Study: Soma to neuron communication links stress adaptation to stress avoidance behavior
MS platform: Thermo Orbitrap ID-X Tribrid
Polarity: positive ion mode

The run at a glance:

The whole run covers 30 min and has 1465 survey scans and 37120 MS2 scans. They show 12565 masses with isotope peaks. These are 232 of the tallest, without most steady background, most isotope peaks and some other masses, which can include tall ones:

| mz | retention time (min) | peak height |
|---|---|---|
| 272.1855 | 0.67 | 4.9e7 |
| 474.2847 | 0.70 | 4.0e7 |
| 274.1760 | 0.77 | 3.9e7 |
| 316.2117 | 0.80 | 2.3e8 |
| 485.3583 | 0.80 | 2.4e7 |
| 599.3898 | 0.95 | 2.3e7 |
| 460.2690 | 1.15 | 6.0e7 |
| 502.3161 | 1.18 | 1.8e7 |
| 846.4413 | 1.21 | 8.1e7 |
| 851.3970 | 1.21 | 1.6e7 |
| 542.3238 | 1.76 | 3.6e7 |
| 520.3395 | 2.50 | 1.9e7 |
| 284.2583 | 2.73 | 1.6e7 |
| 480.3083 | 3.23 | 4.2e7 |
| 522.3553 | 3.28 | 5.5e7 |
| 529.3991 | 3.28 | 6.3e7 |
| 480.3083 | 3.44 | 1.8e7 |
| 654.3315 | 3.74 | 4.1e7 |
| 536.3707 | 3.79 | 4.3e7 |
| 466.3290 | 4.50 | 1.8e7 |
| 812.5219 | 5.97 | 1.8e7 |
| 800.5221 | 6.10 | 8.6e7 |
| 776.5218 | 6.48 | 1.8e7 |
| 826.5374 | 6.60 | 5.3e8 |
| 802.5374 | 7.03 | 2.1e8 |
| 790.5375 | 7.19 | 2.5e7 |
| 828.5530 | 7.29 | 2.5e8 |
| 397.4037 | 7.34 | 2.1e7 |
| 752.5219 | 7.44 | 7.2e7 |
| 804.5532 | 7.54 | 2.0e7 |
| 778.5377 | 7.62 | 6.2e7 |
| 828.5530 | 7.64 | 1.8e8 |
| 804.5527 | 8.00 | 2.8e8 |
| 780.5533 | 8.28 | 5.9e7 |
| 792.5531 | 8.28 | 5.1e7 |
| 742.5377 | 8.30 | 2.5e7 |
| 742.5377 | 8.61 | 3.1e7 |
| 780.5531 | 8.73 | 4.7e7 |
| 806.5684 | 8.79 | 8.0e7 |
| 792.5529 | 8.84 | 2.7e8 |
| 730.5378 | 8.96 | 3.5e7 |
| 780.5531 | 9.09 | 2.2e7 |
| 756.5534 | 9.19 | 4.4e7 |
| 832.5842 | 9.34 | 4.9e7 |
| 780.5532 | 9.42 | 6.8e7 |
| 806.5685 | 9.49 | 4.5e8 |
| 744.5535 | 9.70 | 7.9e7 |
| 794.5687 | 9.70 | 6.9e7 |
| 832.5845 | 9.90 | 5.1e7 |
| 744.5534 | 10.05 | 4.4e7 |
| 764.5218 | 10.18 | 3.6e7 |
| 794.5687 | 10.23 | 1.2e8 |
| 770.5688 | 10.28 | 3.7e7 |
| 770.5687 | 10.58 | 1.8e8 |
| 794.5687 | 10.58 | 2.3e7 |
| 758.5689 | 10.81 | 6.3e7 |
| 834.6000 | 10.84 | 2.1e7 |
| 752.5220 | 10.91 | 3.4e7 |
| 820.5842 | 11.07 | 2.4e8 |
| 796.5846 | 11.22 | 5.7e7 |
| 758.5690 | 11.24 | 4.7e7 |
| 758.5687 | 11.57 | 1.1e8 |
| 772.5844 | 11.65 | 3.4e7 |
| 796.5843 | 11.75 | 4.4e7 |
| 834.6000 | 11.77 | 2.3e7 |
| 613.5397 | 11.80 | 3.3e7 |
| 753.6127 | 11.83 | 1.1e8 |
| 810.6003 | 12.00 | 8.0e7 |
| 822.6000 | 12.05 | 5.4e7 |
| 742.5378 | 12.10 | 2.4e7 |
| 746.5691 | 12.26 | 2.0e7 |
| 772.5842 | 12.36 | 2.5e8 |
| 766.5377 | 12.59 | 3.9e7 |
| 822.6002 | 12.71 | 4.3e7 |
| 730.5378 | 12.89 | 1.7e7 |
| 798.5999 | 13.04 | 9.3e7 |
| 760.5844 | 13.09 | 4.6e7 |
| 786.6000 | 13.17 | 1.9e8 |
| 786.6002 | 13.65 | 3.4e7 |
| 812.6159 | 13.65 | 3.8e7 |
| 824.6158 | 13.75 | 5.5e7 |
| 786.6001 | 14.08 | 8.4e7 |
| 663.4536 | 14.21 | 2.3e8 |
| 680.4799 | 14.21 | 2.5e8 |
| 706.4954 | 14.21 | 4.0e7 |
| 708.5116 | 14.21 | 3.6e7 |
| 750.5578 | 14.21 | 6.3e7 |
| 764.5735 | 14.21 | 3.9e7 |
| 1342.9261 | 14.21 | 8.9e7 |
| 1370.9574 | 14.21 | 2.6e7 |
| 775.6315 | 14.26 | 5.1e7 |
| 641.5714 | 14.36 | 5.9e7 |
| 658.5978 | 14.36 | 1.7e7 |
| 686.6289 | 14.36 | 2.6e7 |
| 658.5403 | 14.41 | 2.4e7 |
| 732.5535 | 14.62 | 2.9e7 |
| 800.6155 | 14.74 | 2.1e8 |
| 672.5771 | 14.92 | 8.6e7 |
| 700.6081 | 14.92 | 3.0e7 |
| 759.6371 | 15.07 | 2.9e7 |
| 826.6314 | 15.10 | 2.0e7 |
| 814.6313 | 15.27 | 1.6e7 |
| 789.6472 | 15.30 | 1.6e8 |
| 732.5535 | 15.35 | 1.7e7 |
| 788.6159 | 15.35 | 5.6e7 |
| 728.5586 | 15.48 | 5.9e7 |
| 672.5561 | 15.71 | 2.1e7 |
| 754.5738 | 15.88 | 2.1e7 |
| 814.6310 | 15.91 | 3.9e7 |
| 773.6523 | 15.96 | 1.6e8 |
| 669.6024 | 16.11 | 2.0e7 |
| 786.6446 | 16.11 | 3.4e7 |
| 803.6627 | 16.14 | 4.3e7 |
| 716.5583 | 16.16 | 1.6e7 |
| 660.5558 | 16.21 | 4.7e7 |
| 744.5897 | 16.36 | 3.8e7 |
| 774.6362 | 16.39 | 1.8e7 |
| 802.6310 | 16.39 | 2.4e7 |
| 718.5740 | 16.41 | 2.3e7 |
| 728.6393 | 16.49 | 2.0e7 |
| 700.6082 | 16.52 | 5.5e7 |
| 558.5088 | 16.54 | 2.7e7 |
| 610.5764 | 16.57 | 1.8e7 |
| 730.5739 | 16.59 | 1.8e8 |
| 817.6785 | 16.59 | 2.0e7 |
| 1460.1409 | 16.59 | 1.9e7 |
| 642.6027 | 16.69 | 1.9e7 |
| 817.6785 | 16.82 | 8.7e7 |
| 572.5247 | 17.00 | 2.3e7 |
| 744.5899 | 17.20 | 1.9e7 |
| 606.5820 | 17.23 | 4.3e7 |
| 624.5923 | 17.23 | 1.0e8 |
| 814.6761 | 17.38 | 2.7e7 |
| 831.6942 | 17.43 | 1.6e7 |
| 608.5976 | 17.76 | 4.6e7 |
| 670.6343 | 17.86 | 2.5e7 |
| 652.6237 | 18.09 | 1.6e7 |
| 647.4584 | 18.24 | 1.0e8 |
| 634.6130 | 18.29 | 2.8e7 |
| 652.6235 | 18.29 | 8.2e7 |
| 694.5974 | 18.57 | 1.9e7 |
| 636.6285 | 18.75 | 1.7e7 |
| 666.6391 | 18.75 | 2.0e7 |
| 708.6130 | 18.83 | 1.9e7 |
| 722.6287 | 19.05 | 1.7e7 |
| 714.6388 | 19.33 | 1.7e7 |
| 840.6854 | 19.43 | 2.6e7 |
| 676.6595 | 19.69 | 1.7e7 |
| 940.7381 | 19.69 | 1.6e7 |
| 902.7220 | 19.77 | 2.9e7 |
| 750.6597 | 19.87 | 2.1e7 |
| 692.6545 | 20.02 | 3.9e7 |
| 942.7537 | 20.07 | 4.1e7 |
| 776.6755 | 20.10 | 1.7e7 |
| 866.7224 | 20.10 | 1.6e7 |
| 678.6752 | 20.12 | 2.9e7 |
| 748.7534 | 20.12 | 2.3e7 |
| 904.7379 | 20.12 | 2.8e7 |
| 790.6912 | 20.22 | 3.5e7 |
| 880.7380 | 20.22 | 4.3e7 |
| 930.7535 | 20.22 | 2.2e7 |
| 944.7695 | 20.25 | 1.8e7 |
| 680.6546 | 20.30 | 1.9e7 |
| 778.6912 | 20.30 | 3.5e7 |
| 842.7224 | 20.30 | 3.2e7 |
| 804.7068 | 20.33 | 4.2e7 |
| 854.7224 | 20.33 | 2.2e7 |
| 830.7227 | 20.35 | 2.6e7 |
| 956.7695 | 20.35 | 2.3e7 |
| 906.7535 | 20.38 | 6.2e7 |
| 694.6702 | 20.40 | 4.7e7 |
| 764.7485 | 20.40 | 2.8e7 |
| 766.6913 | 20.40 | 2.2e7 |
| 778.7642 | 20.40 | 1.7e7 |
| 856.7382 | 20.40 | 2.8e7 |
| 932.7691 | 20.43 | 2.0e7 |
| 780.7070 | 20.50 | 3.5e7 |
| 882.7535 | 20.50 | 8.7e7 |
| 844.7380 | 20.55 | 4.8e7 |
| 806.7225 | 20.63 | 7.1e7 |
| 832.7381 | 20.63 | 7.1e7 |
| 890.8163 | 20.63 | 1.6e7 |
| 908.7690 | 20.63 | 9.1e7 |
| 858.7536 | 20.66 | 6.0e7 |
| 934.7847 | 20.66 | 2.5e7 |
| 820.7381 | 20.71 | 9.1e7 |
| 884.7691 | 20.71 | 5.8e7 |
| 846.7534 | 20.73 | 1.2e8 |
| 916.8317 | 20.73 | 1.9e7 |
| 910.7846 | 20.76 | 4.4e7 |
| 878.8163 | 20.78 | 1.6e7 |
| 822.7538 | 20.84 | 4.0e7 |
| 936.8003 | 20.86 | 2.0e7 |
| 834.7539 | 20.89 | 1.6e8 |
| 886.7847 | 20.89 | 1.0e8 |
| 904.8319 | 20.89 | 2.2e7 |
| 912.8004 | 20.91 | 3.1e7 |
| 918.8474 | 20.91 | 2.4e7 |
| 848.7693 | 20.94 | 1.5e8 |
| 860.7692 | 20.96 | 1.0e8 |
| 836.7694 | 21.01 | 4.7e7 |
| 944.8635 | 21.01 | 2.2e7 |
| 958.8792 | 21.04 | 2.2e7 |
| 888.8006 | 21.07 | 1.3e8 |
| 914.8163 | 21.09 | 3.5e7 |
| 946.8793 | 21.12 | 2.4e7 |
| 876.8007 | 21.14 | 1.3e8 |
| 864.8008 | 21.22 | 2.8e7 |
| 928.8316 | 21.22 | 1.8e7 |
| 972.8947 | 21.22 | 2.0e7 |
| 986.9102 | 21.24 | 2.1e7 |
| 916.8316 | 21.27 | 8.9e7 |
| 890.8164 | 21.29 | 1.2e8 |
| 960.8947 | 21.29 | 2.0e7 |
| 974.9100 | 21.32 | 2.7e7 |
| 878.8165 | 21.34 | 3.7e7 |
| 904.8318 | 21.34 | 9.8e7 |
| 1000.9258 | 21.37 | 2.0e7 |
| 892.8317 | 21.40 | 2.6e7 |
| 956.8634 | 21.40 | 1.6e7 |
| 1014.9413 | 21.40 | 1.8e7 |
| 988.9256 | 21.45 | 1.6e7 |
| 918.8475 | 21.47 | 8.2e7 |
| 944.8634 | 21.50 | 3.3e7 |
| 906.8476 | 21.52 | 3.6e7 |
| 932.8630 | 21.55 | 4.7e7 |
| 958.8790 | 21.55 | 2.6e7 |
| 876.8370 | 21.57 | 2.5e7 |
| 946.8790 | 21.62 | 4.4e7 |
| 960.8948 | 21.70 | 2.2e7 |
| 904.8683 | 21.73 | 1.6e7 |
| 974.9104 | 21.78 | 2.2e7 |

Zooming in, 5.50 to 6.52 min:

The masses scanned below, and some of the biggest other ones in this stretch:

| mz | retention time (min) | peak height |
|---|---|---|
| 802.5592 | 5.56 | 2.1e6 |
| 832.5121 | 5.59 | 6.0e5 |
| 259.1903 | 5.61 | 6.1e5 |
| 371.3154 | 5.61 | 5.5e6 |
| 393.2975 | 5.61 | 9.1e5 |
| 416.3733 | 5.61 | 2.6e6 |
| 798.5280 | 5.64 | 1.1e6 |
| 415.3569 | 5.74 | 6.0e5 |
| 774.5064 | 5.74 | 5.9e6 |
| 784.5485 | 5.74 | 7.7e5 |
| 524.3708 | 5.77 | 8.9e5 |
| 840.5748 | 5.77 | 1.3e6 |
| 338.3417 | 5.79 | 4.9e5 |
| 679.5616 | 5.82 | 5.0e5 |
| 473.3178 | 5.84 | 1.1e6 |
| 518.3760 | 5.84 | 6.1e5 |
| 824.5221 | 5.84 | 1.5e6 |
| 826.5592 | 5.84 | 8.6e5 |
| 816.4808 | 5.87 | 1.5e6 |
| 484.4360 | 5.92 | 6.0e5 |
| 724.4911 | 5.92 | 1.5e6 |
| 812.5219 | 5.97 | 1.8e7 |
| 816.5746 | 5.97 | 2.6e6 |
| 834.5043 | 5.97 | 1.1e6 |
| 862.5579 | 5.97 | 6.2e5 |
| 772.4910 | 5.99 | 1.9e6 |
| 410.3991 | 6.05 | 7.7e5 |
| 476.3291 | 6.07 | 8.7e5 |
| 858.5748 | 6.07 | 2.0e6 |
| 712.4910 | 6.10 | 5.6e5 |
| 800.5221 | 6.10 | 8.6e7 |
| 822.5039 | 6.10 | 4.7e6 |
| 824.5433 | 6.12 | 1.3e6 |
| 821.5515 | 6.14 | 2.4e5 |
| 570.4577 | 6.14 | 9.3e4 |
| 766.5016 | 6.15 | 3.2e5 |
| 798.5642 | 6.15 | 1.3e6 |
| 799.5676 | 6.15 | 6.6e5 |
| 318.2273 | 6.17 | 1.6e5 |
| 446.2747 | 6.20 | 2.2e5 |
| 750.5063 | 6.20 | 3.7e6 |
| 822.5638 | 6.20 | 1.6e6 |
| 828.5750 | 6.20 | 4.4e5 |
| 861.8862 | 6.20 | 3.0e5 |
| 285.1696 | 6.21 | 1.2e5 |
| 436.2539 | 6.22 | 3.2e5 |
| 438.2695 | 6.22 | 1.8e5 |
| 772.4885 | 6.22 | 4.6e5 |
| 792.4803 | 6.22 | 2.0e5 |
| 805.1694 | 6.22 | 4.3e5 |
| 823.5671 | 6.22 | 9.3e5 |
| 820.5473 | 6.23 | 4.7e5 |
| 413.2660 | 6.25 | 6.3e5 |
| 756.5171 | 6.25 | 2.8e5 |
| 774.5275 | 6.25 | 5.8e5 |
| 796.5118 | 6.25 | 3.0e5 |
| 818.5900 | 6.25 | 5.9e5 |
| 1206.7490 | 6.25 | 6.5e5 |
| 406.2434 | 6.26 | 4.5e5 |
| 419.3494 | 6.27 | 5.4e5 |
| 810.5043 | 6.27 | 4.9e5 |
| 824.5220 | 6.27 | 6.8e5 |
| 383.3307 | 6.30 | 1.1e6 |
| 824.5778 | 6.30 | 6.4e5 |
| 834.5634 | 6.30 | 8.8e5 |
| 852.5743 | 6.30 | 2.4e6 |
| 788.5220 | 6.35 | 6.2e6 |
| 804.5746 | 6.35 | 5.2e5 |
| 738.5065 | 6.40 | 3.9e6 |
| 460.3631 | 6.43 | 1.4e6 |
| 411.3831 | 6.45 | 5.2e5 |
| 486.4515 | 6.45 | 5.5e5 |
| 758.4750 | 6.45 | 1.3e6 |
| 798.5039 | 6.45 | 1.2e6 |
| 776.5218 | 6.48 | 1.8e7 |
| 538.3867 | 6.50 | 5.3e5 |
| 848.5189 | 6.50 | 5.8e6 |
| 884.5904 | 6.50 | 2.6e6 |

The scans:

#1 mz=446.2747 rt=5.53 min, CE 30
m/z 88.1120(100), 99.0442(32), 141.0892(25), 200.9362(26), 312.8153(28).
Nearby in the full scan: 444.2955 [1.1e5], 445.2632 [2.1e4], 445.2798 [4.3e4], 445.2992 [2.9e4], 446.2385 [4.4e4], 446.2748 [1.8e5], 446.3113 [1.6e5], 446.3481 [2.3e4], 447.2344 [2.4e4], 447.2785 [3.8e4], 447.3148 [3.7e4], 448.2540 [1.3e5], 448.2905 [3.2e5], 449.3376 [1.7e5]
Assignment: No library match. Formula: undetermined. Small ions: 99.0442 C5H7O2+, 88.1120 C5H14N+. The spectrum may be mixed.

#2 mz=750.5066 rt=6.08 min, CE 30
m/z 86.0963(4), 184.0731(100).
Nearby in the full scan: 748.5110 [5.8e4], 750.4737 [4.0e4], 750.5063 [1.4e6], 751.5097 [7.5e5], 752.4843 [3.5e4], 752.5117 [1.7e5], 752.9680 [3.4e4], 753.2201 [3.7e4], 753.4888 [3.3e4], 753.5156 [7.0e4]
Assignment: Likely formula C42H72NO8P ([M+H]+, ion C42H73NO8P+). (p = 0.94).
Peak formulas, by exact mass:
  184.0731: C5H15NO4P+

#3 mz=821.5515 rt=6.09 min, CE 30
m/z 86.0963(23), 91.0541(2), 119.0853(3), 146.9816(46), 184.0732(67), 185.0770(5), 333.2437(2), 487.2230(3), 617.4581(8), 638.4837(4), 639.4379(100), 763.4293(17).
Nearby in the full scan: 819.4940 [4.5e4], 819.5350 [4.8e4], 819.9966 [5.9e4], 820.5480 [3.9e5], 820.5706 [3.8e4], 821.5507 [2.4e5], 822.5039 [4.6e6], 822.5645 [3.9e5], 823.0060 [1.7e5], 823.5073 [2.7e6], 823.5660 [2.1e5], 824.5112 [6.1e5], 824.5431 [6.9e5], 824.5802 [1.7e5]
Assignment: Tentatively the lipid PC 38:7;O (C46H78NO9P, [M+H]+). What was isolated is the M+1 isotope of that ion. (p = 0.62)

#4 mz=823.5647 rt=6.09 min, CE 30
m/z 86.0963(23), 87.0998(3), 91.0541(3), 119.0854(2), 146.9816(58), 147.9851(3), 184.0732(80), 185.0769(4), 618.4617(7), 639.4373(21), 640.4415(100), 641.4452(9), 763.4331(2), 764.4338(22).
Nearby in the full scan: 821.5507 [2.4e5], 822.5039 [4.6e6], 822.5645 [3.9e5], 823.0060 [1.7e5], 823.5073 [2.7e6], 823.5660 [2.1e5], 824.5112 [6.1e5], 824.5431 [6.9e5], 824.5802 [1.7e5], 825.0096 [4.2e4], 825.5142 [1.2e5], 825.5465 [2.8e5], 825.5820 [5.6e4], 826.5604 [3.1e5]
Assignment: Ion formula probably C46H81NO9P+. What was isolated is the M+1 isotope of that ion. The spectrum may be mixed.

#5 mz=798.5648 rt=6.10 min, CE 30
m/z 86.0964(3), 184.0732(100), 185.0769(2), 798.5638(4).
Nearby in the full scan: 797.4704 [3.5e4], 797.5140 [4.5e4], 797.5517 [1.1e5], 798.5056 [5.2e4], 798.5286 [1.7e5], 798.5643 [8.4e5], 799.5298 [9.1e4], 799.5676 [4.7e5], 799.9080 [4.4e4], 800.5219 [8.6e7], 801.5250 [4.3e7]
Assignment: [M+H]+ of PC 36:4;O, C44H80NO9P. (p = 0.98).
Peak formulas, by exact mass:
  184.0732: C5H15NO4P+
  798.5638: precursor

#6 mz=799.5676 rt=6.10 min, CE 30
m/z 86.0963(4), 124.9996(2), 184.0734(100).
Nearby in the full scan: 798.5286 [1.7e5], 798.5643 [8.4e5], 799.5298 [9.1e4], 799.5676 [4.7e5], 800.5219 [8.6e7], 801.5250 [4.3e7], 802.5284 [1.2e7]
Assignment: Probably PC 36:4;O, C44H80NO9P, as [M+H]+. What was isolated is the M+1 isotope of that ion. (p = 0.86)

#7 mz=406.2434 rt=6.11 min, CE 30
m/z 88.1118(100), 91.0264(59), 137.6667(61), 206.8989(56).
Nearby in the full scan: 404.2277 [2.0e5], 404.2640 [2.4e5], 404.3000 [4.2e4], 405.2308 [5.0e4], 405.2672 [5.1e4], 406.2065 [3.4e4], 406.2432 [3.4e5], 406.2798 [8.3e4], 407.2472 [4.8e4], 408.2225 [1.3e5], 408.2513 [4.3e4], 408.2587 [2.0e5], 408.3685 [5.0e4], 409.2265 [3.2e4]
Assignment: Ion formula probably C19H36NO8+. A better scan would help confirm this. (p = 0.82).
Peak formulas, by exact mass:
  88.1118: C5H14N+

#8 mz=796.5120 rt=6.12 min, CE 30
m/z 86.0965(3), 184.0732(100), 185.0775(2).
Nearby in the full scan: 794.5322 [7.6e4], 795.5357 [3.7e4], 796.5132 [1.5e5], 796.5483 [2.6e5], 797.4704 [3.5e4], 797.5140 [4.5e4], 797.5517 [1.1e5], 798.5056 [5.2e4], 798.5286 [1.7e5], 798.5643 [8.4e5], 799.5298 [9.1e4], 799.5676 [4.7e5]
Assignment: Composition C43H75NO10P+; not identified further. (p = 0.98). Class: Glycerophospholipids.
Ranked candidates for C43H75NO10P [M]+:
  CCCc1cc(C)c(CCCCCCCCC(=O)OCC(COP(=O)(O)OCC[N+](C)(C)C)OC(=O)CCCCCCCCc2oc(CCC)c(C)c2C)o1 (in silico) 0.06
  CCCc1cc(C)c(CCCCCCCCC(=O)OC(COC(=O)CCCCCCCCc2oc(CCC)c(C)c2C)COP(=O)(O)OCC[N+](C)(C)C)o1 (in silico) 0.05
  something else 0.89
Peak formulas, by exact mass:
  184.0732: C5H15NO4P+

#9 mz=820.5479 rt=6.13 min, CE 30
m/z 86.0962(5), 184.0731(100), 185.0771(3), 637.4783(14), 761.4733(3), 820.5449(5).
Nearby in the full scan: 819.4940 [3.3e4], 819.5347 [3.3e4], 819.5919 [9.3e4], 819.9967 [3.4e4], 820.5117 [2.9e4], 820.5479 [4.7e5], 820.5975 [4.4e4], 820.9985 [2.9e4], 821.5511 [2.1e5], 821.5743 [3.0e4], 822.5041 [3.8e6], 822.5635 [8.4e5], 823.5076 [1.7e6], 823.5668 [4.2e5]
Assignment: Probably PC 38:7;O, C46H78NO9P, as [M+H]+. (p = 0.88).
Peak formulas, by exact mass:
  86.0962: C5H12N+
  184.0731: C5H15NO4P+
  637.4783: C34H70O8P+
  820.5449: precursor

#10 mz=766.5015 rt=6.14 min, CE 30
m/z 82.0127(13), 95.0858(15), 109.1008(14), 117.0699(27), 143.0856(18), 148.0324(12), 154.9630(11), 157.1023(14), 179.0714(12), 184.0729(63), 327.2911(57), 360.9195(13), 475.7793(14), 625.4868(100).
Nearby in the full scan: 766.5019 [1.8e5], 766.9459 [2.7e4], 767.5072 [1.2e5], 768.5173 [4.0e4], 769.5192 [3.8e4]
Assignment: Ion formula probably C42H73NO9P+. (p = 0.75).
Peak formulas, by exact mass:
  95.0858: C7H11+
  109.1008: C8H13+
  117.0699: C9H9+
  143.0856: C11H11+
  184.0729: C5H15NO4P+
  327.2911: C23H37N+•

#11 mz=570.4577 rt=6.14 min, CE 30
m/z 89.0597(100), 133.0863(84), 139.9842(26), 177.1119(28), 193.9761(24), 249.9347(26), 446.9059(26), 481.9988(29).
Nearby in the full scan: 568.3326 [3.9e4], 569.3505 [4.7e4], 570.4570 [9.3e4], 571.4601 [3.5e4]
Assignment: Likely formula C29H60O9 ([M+NH4]+, ion C29H64NO9+). (p = 0.86). Class: Organooxygen compounds. A better scan would help confirm this.
Ranked candidates for C29H60O9 [M+NH4]+:
  CCCCCCCCCCCCCOCCOCCOCCOCCOCCOCCOCCOCCO 0.29
  CC(C)CCCCCCCCCCOCCOCCOCCOCCOCCOCCOCCOCCO 0.04
  CCCCCCCCCCCCOCC(C)OCCOCCOCCOCCOCCOCCOCCO 0.03
  something else 0.64
Peak formulas, by exact mass:
  89.0597: C4H9O2+
  133.0863: C6H13O3+
  177.1119: C8H17O4+

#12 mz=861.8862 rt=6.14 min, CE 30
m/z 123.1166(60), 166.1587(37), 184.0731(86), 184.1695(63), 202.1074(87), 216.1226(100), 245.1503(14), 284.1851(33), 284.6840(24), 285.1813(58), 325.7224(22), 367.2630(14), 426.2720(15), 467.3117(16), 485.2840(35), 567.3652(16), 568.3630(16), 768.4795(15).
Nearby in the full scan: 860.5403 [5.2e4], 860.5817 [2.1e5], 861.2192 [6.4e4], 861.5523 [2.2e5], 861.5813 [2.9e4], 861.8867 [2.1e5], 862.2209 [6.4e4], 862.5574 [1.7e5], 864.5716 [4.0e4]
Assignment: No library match. Formula: undetermined. Small ions: 166.1587 C11H20N+, 123.1166 C9H15+. The spectrum may be mixed.

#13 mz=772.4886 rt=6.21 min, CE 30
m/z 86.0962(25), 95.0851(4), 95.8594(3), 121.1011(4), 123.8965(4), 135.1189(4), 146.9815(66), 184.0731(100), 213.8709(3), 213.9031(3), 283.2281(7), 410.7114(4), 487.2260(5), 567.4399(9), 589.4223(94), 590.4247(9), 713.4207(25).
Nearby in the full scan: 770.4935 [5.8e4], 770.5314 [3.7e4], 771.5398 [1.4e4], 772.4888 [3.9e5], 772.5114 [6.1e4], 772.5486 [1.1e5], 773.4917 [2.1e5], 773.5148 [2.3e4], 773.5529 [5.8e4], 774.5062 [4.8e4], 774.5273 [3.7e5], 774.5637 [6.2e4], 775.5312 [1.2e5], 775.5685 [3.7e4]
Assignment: Elutes with scan 2, and together they fit one molecule, C42H72NO8P, as [M+H]+ there and [M+Na]+ here. So this ion is probably C42H72NNaO8P+.
Peak formulas, by exact mass:
  86.0962: C5H12N+
  121.1011: C9H13+
  146.9815: C2H5NaO4P+
  567.4399: C37H59O4+

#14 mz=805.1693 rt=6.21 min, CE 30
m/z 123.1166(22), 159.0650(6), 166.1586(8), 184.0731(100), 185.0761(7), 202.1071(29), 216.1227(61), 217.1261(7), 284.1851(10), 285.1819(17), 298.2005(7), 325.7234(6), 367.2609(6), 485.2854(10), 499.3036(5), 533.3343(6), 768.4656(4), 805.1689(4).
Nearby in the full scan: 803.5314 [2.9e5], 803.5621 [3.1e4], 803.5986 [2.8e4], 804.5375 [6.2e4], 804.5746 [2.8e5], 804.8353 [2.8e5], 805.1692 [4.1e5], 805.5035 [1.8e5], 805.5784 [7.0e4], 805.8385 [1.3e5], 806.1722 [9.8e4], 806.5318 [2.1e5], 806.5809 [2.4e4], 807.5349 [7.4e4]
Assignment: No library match. Formula: undetermined. Small ions: 166.1586 C11H20N+, 159.0650 C7H11O4+, 123.1166 C9H15+. The spectrum may be mixed.

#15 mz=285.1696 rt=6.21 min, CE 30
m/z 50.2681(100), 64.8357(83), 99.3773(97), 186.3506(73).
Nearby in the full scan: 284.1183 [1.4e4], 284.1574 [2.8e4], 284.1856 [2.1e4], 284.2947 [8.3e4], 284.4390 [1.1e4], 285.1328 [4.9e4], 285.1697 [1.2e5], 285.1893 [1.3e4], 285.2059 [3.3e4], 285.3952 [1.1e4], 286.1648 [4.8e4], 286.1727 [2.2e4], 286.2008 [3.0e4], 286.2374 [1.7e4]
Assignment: Ion formula probably C15H25O5+. Another ion of the same compound would help confirm this. Much of the strong signal is not assigned to this ion. The spectrum may be mixed.

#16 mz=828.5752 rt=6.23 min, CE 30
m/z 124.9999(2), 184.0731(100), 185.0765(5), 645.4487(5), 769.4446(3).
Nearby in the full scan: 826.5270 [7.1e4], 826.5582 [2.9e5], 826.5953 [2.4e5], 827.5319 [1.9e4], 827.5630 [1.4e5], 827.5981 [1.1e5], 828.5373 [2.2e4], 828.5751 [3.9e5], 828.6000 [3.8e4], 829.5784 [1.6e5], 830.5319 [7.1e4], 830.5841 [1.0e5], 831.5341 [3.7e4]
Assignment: Ion formula probably C45H83NO10P+. A better scan would help confirm this. (p = 0.70).
Peak formulas, by exact mass:
  184.0731: C5H15NO4P+
  645.4487: C35H66O8P+

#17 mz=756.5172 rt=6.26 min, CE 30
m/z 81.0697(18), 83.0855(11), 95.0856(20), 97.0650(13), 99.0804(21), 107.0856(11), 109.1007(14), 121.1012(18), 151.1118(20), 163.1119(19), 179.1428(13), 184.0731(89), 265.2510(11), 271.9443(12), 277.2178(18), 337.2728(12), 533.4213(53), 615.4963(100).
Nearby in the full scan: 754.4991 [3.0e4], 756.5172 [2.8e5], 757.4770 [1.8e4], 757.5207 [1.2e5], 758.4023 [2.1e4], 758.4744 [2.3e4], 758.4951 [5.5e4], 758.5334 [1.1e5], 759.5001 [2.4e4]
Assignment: Ion formula probably C41H75NO9P+. (p = 0.81).
Peak formulas, by exact mass:
  81.0697: C6H9+
  83.0855: C6H11+
  95.0856: C7H11+
  97.0650: C6H9O+
  99.0804: C6H11O+
  107.0856: C8H11+
  109.1007: C8H13+
  121.1012: C9H13+
  151.1118: C10H15O+
  163.1119: C11H15O+
  179.1428: C12H19O+
  184.0731: C5H15NO4P+
  337.2728: C21H37O3+
  615.4963: C39H67O5+

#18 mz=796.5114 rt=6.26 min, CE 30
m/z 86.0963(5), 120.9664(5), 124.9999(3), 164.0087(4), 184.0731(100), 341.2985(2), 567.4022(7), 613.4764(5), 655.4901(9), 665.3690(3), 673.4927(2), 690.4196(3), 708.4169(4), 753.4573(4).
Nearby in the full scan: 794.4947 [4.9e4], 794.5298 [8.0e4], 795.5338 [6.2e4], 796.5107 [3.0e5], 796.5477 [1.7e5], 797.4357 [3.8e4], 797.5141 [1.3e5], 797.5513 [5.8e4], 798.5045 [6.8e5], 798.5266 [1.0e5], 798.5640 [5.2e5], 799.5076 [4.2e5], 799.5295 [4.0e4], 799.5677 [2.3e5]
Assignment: Ion formula probably C43H75NO10P+. (p = 0.78).
Peak formulas, by exact mass:
  86.0963: C5H12N+
  184.0731: C5H15NO4P+

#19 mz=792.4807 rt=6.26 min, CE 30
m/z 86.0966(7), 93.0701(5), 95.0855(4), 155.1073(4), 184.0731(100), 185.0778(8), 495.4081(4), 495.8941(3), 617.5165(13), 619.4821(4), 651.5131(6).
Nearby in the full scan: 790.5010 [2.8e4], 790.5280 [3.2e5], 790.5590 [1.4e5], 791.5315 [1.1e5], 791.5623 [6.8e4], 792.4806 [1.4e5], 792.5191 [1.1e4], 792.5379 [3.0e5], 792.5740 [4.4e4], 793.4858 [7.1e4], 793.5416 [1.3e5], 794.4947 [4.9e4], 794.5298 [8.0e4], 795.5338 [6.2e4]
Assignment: Probably PS 37:7, C43H70NO10P, as [M+H]+. (p = 0.76) The spectrum may be mixed.
Peak formulas, by exact mass:
  86.0966: C5H12N+
  93.0701: C7H9+
  95.0855: C7H11+
  184.0731: C5H15NO4P+
  617.5165: C42H67NO2+•

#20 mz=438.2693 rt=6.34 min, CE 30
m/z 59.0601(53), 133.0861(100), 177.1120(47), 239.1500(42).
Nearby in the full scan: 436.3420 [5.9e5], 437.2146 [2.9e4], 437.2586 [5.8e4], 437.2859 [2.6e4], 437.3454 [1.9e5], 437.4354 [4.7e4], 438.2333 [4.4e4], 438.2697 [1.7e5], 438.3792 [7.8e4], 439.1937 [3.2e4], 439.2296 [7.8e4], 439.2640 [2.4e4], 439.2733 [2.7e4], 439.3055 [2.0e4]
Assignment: Ion formula probably C20H40NO9+. Another ion of the same compound would help confirm this. (p = 0.77).
Peak formulas, by exact mass:
  133.0861: C6H13O3+
  177.1120: C8H17O4+

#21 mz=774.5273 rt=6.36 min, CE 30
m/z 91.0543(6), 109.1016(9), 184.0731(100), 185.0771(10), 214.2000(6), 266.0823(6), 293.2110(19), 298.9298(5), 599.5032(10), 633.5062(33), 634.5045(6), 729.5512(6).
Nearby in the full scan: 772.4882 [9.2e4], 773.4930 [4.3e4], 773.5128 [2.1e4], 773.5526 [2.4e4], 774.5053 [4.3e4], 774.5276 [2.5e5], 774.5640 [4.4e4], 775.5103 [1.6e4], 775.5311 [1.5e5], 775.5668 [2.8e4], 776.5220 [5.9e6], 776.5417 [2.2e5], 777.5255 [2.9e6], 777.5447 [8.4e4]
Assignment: Ion formula probably C41H77NO10P+. Another ion of the same compound would help confirm this. (p = 0.59).
Peak formulas, by exact mass:
  91.0543: C7H7+
  109.1016: C8H13+
  184.0731: C5H15NO4P+
  293.2110: C18H29O3+
  599.5032: C39H67O4+
  633.5062: C39H69O6+
  634.5045: C38H68NO6+

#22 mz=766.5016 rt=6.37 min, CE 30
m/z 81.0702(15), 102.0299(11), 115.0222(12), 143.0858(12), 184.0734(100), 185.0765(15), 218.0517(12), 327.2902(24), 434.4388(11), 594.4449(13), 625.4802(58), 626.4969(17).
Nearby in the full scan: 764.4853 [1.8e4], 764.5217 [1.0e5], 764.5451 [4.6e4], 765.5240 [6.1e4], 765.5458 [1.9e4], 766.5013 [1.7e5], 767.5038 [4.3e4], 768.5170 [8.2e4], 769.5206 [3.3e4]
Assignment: Ion formula probably C42H73NO9P+. (p = 0.75).
Peak formulas, by exact mass:
  81.0702: C6H9+
  143.0858: C11H11+
  184.0734: C5H15NO4P+
  625.4802: C40H65O5+

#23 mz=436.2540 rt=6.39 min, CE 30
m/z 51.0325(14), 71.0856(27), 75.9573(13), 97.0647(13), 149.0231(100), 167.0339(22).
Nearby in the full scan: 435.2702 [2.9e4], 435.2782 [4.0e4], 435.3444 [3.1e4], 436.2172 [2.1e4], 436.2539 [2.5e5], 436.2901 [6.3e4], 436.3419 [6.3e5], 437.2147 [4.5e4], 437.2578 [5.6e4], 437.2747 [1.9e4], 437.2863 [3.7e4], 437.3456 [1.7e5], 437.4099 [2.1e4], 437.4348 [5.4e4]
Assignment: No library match. Formula: undetermined. Small ions: 97.0647 C6H9O+, 71.0856 C5H11+. The spectrum may be mixed.

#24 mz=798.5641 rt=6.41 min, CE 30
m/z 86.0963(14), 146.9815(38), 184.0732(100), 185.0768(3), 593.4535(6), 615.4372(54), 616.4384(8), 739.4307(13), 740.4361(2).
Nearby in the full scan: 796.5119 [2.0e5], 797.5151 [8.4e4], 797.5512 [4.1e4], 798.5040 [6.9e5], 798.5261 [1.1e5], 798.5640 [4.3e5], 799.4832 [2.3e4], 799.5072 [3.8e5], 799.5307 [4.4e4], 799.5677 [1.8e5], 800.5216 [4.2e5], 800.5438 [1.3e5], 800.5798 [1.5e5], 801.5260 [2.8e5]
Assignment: Tentatively the lipid PC 36:4;O (C44H80NO9P, [M+H]+). (p = 0.64) The spectrum may be mixed.
Peak formulas, by exact mass:
  86.0963: C5H12N+
  184.0732: C5H15NO4P+
  593.4535: C32H66O7P+
  615.4372: C34H64O7P+

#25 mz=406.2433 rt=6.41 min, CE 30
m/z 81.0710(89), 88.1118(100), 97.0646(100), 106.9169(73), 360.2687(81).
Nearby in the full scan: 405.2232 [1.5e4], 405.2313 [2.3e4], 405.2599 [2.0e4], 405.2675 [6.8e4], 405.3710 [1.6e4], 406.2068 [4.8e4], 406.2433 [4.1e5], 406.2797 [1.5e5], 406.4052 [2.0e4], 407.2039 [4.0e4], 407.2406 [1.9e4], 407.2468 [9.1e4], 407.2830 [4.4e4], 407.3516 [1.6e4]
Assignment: Ion formula probably C19H36NO8+.

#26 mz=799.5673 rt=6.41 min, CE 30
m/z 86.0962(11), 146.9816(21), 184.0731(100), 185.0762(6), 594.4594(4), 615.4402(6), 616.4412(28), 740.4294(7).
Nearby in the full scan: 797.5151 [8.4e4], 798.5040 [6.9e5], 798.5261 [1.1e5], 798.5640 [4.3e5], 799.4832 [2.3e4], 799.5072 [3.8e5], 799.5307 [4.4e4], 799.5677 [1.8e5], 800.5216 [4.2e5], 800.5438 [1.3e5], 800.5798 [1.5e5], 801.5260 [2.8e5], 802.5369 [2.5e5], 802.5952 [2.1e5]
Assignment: Probably PC 36:4;O, C44H80NO9P, as [M+H]+. What was isolated is the M+1 isotope of that ion. (p = 0.88) The spectrum may be mixed.

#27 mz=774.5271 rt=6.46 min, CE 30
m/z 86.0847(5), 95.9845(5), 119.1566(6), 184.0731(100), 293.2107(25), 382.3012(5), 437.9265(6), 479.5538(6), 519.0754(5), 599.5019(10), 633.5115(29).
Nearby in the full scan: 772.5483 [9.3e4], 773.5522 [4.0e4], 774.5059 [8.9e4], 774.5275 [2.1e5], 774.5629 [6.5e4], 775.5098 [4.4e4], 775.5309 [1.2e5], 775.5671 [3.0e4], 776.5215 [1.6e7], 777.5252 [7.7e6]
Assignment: Ion formula probably C41H77NO10P+. A better scan would help confirm this. (p = 0.70).
Peak formulas, by exact mass:
  184.0731: C5H15NO4P+
  293.2107: C18H29O3+
  479.5538: C34H71+
  599.5019: C39H67O4+

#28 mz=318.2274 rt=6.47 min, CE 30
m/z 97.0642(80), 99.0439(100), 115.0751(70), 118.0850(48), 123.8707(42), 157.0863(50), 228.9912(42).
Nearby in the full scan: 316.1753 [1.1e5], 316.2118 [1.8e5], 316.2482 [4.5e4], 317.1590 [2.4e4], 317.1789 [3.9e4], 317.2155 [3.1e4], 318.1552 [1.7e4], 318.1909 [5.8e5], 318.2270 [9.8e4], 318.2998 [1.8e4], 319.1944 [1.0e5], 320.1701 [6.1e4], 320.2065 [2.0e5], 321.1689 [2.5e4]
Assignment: Ion formula probably C16H32NO5+. A better scan would help confirm this. (p = 0.82) The spectrum may be mixed.
Peak formulas, by exact mass:
  97.0642: C6H9O+
  99.0439: C5H7O2+
  115.0751: C6H11O2+
  157.0863: C8H13O3+

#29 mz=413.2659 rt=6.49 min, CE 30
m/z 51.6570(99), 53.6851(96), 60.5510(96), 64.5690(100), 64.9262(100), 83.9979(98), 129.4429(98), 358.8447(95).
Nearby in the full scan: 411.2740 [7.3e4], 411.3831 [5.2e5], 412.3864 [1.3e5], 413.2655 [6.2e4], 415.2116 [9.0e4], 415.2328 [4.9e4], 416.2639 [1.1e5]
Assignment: Composition C24H38NaO4+; not identified further. A better scan would help confirm this. Much of the strong signal is not assigned to this ion.

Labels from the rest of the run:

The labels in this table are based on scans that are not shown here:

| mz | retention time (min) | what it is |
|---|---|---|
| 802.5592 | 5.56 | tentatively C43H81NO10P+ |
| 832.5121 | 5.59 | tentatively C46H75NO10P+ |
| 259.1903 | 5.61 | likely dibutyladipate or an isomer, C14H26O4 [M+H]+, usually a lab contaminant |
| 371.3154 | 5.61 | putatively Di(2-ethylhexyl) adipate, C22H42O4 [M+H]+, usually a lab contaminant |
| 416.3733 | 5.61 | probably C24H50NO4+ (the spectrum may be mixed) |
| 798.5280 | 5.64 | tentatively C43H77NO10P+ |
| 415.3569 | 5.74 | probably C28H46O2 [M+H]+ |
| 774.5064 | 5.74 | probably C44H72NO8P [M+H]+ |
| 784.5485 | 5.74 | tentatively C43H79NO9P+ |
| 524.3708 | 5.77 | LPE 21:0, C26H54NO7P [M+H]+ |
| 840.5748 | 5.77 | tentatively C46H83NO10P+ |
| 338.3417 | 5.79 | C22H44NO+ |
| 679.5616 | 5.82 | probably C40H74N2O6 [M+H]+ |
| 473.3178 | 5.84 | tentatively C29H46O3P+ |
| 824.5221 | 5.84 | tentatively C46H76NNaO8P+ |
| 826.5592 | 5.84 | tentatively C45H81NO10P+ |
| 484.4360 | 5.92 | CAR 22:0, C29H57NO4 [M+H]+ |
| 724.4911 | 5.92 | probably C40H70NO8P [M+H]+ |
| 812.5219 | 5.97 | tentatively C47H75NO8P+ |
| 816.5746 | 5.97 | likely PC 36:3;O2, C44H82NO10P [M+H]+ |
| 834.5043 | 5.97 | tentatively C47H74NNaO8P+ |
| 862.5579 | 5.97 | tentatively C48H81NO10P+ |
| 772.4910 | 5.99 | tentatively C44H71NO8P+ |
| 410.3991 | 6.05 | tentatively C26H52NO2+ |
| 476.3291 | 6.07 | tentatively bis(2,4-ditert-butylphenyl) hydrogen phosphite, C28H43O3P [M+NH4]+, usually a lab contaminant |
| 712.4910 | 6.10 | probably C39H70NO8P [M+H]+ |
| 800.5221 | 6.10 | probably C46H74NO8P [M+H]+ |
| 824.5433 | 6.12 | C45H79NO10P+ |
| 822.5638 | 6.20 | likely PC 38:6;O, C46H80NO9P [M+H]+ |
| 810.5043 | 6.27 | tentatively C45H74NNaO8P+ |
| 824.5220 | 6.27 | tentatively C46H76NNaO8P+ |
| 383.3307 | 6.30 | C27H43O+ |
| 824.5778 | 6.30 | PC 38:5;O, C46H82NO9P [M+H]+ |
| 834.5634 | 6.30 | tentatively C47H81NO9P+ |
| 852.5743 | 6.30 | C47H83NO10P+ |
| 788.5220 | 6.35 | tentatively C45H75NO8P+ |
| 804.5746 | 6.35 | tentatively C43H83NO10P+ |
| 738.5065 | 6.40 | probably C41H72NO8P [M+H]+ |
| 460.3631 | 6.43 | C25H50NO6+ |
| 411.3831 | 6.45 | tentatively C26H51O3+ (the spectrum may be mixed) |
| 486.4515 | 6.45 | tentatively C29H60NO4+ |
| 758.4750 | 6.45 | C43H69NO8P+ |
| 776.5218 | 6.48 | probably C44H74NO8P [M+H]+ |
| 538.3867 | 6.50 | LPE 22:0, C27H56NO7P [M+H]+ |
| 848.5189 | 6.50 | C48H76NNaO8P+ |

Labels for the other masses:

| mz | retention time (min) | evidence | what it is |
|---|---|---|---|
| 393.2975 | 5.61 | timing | probably [M+Na]+ of the molecule that gives 371.3154 (putatively Di(2-ethylhexyl) adipate), usually a lab contaminant |
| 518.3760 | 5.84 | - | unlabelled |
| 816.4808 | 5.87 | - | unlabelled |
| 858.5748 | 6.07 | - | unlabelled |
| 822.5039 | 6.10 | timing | probably [M+Na]+ of the molecule that gives 800.5221 (C46H74NO8P) |
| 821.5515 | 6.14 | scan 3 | perhaps an isotope peak of C46H79NO9P+ |
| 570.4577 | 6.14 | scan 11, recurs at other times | probably C29H60O9 [M+NH4]+ (perhaps background, or a peak's tail) |
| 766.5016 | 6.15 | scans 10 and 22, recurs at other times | tentatively C42H73NO9P+ (perhaps background, or a peak's tail) |
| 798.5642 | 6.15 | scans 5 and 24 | PC 36:4;O, C44H80NO9P [M+H]+ |
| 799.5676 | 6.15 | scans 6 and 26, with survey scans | probably an isotope peak of 798.5642 |
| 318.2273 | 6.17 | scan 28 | tentatively C16H32NO5+ (the spectrum may be mixed) |
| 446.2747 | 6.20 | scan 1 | unlabelled |
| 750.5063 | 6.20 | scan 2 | probably C42H72NO8P [M+H]+ |
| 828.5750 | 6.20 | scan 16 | tentatively C45H83NO10P+ |
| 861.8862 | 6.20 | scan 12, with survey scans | probably an isotope peak of 861.2172 |
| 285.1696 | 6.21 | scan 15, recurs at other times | tentatively C15H25O5+ (the spectrum may be mixed) (perhaps background, or a peak's tail) |
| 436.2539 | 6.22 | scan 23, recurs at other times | unlabelled (perhaps background, or a peak's tail) |
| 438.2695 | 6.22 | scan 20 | tentatively C20H40NO9+ |
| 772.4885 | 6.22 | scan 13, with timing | probably [M+Na]+ of the molecule that gives 750.5063 (C42H72NO8P) |
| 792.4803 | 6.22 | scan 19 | likely PS 37:7, C43H70NO10P [M+H]+ (the spectrum may be mixed) |
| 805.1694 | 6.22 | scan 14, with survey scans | probably an isotope peak of 804.8351 |
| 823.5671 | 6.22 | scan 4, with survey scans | probably an isotope peak of 822.5638 |
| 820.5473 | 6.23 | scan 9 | likely PC 38:7;O, C46H78NO9P [M+H]+ |
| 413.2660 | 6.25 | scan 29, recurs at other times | probably C24H38NaO4+ (the spectrum may be mixed) (perhaps background, or a peak's tail) |
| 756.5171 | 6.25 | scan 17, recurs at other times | tentatively C41H75NO9P+ (perhaps background, or a peak's tail) |
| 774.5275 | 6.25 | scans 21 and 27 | tentatively C41H77NO10P+ |
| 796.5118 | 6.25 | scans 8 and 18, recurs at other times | C43H75NO10P+ (perhaps background, or a peak's tail) |
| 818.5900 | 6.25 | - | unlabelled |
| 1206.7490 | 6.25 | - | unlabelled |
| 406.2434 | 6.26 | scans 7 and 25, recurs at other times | tentatively C19H36NO8+ (perhaps background, or a peak's tail) |
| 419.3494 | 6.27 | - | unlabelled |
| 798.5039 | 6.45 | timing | probably [M+Na]+ of the molecule that gives 776.5218 (C44H74NO8P) |
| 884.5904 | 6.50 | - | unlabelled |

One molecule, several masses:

- At 5.61 min, 2 masses probably come from one molecule, putatively Di(2-ethylhexyl) adipate (C22H42O4), usually a lab contaminant: 371.3154 [M+H]+ and 393.2975 [M+Na]+.
- At 6.10 min, 2 masses probably come from one molecule, C46H74NO8P: 800.5221 [M+H]+ and 822.5039 [M+Na]+.
- At 6.20 min, 2 masses probably come from one molecule, C42H72NO8P: 750.5063 [M+H]+ and 772.4885 [M+Na]+.
- At 6.48 min, 2 masses probably come from one molecule, C44H74NO8P: 776.5218 [M+H]+ and 798.5039 [M+Na]+.